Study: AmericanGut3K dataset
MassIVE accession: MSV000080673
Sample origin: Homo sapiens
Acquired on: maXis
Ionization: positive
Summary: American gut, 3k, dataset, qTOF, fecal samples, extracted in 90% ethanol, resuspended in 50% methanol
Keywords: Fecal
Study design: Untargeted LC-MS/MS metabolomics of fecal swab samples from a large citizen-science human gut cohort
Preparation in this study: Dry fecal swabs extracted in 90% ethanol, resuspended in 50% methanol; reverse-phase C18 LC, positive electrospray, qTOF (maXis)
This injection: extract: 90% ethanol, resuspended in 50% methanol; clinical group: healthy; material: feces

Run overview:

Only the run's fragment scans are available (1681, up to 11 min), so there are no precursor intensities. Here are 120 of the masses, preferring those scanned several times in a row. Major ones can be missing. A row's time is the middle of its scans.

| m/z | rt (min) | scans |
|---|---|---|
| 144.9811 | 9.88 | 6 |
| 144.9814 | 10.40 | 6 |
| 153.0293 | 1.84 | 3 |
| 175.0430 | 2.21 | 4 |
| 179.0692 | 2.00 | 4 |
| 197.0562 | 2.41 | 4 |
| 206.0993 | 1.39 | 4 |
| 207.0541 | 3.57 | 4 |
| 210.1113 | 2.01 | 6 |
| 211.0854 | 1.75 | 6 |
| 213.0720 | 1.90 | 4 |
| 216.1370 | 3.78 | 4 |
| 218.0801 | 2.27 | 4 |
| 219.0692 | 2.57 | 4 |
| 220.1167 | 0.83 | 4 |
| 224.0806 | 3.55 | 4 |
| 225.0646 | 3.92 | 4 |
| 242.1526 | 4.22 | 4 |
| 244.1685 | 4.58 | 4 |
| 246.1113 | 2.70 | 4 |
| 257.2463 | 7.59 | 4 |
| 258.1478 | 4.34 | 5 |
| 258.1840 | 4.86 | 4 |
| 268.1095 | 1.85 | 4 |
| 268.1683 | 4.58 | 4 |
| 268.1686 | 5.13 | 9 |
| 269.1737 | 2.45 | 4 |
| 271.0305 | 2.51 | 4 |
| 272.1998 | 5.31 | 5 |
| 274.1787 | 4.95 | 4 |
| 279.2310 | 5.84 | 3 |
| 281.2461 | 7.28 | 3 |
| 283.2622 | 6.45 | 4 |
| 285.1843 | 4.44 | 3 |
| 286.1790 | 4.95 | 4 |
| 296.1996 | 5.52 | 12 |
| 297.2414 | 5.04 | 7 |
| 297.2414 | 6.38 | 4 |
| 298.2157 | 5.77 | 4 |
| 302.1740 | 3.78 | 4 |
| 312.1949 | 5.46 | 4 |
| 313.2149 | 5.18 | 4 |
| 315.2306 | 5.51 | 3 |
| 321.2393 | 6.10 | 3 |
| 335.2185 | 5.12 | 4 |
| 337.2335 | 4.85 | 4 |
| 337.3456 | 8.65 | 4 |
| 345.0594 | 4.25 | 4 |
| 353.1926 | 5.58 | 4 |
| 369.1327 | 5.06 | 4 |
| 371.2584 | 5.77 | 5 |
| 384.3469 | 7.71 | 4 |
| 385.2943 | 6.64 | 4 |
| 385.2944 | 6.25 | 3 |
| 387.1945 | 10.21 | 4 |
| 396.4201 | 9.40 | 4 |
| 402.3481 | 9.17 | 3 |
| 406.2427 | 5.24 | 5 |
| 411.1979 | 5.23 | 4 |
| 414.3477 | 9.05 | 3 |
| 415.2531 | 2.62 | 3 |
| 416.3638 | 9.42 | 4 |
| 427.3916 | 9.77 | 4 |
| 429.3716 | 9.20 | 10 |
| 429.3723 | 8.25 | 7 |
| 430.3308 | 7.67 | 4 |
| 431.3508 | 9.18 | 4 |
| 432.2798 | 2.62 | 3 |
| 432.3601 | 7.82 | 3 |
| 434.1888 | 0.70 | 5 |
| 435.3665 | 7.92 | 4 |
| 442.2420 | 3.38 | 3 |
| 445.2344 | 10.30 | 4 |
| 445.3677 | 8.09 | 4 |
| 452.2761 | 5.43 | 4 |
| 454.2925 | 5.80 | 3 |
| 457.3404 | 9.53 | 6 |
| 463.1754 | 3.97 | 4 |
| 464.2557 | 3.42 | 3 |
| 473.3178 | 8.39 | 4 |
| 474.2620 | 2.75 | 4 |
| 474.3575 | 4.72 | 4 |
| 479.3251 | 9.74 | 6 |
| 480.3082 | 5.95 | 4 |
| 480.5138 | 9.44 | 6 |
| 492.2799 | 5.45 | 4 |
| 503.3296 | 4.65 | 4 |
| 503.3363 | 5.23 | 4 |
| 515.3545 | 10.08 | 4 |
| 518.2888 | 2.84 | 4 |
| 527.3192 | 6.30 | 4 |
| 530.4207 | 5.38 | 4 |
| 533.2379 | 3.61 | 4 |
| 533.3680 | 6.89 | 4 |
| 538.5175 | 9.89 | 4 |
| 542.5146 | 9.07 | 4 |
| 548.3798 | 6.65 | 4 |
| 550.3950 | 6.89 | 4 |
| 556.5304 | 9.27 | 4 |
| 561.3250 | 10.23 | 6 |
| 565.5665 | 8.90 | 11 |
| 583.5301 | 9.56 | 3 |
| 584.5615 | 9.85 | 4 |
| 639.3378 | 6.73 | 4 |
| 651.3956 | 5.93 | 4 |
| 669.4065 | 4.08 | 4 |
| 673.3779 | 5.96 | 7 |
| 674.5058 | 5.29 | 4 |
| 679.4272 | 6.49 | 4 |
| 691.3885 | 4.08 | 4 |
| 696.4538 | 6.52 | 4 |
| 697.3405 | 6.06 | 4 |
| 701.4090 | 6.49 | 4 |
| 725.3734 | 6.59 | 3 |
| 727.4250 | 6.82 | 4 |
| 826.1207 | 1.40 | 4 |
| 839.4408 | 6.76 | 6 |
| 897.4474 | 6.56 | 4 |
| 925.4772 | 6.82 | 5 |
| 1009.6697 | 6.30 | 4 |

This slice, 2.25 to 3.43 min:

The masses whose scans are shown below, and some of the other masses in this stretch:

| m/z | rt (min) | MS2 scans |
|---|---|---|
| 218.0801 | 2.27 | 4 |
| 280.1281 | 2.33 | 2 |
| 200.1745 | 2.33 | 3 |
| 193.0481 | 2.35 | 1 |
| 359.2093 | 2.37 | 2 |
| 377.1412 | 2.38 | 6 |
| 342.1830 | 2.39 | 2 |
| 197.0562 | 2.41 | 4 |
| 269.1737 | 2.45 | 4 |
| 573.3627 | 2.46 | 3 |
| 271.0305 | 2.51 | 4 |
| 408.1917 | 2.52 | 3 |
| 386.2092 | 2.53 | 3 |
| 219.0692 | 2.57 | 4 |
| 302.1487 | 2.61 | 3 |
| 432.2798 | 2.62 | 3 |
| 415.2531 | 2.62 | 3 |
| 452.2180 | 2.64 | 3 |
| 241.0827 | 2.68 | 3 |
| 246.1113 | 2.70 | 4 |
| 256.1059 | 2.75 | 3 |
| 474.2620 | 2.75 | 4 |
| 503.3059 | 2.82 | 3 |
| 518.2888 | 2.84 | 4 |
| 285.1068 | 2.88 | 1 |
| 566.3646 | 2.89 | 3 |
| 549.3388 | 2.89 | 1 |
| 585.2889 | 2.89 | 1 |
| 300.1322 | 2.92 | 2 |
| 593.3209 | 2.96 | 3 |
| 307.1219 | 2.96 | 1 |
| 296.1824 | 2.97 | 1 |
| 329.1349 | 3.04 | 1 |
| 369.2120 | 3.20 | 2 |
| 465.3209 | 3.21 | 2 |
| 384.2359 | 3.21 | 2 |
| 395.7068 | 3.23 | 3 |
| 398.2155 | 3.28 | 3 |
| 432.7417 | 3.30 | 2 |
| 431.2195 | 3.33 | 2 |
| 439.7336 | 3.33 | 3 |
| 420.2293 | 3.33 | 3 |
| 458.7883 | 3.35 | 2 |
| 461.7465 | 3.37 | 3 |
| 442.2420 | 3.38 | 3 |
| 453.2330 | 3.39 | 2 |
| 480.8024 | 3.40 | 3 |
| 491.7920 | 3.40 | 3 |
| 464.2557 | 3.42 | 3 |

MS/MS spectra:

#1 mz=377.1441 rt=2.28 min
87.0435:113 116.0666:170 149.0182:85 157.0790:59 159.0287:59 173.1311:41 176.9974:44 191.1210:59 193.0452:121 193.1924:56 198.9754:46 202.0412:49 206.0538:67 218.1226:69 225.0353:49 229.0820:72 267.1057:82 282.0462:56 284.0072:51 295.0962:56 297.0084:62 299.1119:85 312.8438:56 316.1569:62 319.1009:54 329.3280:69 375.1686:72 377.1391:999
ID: By mass alone: 173.1311 C13H17+, 87.0435 C4H7O2+.

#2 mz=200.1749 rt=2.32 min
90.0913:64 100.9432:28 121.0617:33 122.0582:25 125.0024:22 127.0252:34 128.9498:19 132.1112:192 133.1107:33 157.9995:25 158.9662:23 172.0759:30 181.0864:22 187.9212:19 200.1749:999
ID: Ion formula C10H22N3O+; adduct and structure open. A better scan would help confirm this.

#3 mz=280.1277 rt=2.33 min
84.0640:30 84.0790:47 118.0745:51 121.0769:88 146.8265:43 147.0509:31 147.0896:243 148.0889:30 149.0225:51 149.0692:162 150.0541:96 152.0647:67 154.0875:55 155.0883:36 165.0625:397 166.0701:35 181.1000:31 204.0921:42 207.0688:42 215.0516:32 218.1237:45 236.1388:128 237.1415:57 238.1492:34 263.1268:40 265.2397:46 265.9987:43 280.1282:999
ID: Ion formula C13H18N3O4+; adduct and structure open. A better scan would help confirm this.

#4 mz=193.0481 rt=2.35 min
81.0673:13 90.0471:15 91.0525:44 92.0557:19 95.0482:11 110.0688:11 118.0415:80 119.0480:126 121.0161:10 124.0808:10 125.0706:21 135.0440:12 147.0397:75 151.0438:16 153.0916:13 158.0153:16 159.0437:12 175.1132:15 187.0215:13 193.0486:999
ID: Ion C10H9O4+, likely [M+H]+ of C10H8O4; structure open.

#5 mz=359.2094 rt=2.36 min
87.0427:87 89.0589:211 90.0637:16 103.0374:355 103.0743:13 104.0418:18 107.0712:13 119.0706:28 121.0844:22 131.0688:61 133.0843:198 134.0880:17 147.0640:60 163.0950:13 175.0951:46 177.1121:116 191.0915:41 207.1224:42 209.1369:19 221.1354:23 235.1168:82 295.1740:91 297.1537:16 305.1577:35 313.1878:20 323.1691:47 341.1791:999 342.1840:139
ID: Likely magnesium adduct ion: MgC17H35O4S+.

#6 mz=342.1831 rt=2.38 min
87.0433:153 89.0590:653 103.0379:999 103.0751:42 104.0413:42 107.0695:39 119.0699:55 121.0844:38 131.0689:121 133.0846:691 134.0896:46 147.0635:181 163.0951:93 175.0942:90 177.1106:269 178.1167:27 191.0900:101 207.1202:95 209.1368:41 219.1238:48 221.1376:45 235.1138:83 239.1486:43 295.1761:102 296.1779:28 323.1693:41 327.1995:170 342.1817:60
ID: Likely magnesium adduct ion: MgC11H30N2O8+.

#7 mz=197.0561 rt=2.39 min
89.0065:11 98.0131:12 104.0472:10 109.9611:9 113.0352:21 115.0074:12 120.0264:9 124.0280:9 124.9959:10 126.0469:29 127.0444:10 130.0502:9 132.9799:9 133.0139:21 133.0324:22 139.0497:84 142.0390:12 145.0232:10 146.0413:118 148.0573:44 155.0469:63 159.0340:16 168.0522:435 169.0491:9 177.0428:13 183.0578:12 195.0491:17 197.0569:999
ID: Tentative composition C11H10NaO2+. Another ion of the same compound would help confirm this.

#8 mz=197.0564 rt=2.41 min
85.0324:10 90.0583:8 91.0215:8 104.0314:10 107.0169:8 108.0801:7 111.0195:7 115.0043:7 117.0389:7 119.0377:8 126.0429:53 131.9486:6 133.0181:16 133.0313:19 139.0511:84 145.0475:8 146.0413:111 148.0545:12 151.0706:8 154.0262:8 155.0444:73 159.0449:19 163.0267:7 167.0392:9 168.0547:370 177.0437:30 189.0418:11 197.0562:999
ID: Tentative composition C11H10NaO2+. Another ion of the same compound would help confirm this.

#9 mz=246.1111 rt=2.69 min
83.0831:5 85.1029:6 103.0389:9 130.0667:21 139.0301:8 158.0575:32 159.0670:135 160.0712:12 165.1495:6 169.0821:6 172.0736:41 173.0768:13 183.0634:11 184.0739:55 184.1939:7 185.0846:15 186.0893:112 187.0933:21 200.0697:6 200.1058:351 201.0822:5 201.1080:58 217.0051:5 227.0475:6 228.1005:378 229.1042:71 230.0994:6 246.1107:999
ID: Ion formula C14H16NO3+; adduct and structure open.
Peak assignments: 159.0670 = C10H9NO+•; 172.0736 = C11H10NO+; 186.0893 = C12H12NO+; 200.1058 = C13H14NO+; 228.1005 = C14H14NO2+; 246.1107 = C14H16NO3+ precursor

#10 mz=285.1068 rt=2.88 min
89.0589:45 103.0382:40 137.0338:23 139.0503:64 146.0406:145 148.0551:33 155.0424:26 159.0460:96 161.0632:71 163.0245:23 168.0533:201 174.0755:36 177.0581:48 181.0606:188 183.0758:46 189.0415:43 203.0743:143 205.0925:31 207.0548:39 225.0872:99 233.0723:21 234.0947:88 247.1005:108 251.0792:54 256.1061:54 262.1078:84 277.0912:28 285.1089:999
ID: Tentative composition C15H18NaO4+. A better scan would help confirm this.

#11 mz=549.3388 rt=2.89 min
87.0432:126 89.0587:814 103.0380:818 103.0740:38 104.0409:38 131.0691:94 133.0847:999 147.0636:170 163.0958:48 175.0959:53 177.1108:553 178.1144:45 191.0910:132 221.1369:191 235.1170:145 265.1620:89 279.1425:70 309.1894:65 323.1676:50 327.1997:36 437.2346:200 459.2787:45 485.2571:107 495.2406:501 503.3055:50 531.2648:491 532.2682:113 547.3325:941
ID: By mass alone: 103.0380 C4H7O3+, 89.0587 C4H9O2+, 87.0432 C4H7O2+. Possible markers: 89.0587 (polyethylene glycol unit).

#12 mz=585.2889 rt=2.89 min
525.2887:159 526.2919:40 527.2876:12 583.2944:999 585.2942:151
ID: Tentative composition C24H50KO13+. A better scan would help confirm this. Some main peaks are unassigned, so the spectrum may be mixed.

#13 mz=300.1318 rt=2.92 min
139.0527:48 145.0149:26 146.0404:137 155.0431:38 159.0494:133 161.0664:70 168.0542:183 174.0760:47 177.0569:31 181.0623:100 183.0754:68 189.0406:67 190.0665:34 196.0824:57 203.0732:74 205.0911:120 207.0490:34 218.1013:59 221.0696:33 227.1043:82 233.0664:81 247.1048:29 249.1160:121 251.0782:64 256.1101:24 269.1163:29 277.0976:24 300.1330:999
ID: Tentative composition C16H18N3O3+. A better scan would help confirm this.

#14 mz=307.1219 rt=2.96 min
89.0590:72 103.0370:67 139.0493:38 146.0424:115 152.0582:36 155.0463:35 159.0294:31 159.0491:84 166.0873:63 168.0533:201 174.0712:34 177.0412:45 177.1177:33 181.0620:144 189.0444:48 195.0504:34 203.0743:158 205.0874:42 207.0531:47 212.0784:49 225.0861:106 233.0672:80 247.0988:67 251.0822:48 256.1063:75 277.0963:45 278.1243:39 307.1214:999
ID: By mass alone: 139.0493 C6H7N2O2+, 89.0590 C4H9O2+. Possible markers: 89.0590 (polyethylene glycol unit).

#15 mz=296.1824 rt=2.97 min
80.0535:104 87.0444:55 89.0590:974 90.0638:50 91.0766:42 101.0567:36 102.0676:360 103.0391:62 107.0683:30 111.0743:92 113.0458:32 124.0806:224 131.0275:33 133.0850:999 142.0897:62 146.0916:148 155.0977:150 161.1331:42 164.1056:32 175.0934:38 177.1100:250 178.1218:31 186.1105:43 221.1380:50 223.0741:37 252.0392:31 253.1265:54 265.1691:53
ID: Tentative composition C16H26NO4+. A better scan would help confirm this.
Peak assignments: 87.0444 = C4H7O2+; 103.0391 = C4H7O3+; 186.1105 = C9H16NO3+

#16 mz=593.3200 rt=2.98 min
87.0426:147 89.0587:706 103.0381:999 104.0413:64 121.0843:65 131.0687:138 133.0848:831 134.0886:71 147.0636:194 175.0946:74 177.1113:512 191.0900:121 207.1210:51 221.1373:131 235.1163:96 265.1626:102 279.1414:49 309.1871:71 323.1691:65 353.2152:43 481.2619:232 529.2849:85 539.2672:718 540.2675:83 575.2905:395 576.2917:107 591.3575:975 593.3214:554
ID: By mass alone: 121.0843 C5H13O3+, 103.0381 C4H7O3+, 89.0587 C4H9O2+. Possible markers: 89.0587 (polyethylene glycol unit).

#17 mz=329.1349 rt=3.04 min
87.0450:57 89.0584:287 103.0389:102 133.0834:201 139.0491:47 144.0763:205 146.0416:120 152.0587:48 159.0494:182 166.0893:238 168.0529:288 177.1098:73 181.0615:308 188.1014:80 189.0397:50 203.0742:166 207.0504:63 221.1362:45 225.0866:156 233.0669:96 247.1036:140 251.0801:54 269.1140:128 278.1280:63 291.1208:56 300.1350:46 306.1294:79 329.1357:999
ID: Neutral losses: C2H4O2 to 269.1140. By mass alone: 139.0491 C6H7N2O2+, 103.0389 C4H7O3+, 89.0584 C4H9O2+. Possible markers: 89.0584 (polyethylene glycol unit).

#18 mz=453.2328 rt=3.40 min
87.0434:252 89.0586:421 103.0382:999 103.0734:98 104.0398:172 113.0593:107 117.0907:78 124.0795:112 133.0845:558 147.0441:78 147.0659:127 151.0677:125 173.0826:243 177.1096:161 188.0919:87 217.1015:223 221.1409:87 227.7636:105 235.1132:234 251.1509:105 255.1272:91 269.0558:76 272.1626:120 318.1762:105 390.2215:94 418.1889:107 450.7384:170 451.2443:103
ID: Tentative composition C20H37O11+. A better scan would help confirm this.
Peak assignments: 87.0434 = C4H7O2+; 89.0586 = C4H9O2+; 103.0382 = C4H7O3+; 113.0593 = C6H9O2+; 117.0907 = C6H13O2+; 133.0845 = C6H13O3+; 147.0441 = C9H7O2+

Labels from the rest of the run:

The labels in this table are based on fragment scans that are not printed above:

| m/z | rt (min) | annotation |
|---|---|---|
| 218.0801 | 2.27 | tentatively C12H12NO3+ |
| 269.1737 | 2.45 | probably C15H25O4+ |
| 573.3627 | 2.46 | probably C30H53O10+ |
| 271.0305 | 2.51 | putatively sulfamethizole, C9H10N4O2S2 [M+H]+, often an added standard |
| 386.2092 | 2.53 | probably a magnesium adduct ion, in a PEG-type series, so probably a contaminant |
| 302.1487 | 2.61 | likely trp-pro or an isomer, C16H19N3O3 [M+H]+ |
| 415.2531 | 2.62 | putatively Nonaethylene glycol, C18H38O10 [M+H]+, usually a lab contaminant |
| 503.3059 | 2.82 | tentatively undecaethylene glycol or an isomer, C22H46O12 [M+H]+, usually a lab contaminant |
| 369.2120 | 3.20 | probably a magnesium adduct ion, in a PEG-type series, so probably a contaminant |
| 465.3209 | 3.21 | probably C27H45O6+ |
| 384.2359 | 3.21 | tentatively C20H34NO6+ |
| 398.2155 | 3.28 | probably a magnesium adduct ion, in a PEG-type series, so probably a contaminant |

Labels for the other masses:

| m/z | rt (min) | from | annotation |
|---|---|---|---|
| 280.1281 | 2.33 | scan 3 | probably C13H18N3O4+ |
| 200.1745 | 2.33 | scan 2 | probably C10H22N3O+ |
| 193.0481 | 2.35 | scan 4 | probably C10H8O4 [M+H]+ |
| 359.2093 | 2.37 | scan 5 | probably a magnesium adduct ion |
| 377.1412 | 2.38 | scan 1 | unknown |
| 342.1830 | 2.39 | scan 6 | probably a magnesium adduct ion, in a PEG-type series, so probably a contaminant |
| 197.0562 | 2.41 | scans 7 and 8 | tentatively C11H10NaO2+, in a PEG-type series, so probably a contaminant |
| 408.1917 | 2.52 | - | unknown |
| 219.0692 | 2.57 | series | probably a PEG-type polymer or detergent, one of a series with steps of C2H4O |
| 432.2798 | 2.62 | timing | probably [M+NH4]+ of the molecule that gives 415.2531 (putatively Nonaethylene glycol), usually a lab contaminant |
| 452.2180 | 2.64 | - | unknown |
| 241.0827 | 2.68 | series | probably a PEG-type polymer or detergent, one of a series with steps of C2H4O |
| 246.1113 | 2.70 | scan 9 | C14H16NO3+ |
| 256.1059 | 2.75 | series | probably a PEG-type polymer or detergent, one of a series with steps of C2H4O |
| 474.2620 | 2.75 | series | probably a PEG-type polymer or detergent, one of a series with steps of C2H4O |
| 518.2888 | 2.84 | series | probably a PEG-type polymer or detergent, one of a series with steps of C2H4O |
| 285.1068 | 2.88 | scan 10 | tentatively C15H18NaO4+ |
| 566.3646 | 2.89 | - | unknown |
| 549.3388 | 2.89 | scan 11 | unknown |
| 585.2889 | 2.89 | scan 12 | tentatively C24H50KO13+ (the spectrum may be mixed) |
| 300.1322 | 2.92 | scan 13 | tentatively C16H18N3O3+ |
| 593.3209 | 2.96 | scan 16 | unknown |
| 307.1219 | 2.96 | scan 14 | unknown |
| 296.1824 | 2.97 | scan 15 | tentatively C16H26NO4+ |
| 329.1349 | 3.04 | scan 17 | unknown |
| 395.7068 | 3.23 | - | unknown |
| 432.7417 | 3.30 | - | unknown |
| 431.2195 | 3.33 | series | probably a PEG-type polymer or detergent, one of a series with steps of C2H4O |
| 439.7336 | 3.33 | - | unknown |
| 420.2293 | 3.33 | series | probably a PEG-type polymer or detergent, one of a series with steps of C2H4O |
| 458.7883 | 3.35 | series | probably a PEG-type polymer or detergent, one of a series with steps of C2H4O |
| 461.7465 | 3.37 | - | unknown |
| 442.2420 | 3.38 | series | probably a PEG-type polymer or detergent, one of a series with steps of C2H4O |
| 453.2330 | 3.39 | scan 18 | tentatively C20H37O11+, in a PEG-type series, so probably a contaminant |
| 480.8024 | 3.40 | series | probably a PEG-type polymer or detergent, one of a series with steps of C2H4O |
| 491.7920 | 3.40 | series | probably a PEG-type polymer or detergent, one of a series with steps of C2H4O |
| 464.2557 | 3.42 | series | probably a PEG-type polymer or detergent, one of a series with steps of C2H4O |

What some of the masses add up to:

- At 2.62 min, 2 masses probably come from one molecule, putatively Nonaethylene glycol (C18H38O10), usually a lab contaminant: 415.2531 [M+H]+ and 432.2798 [M+NH4]+.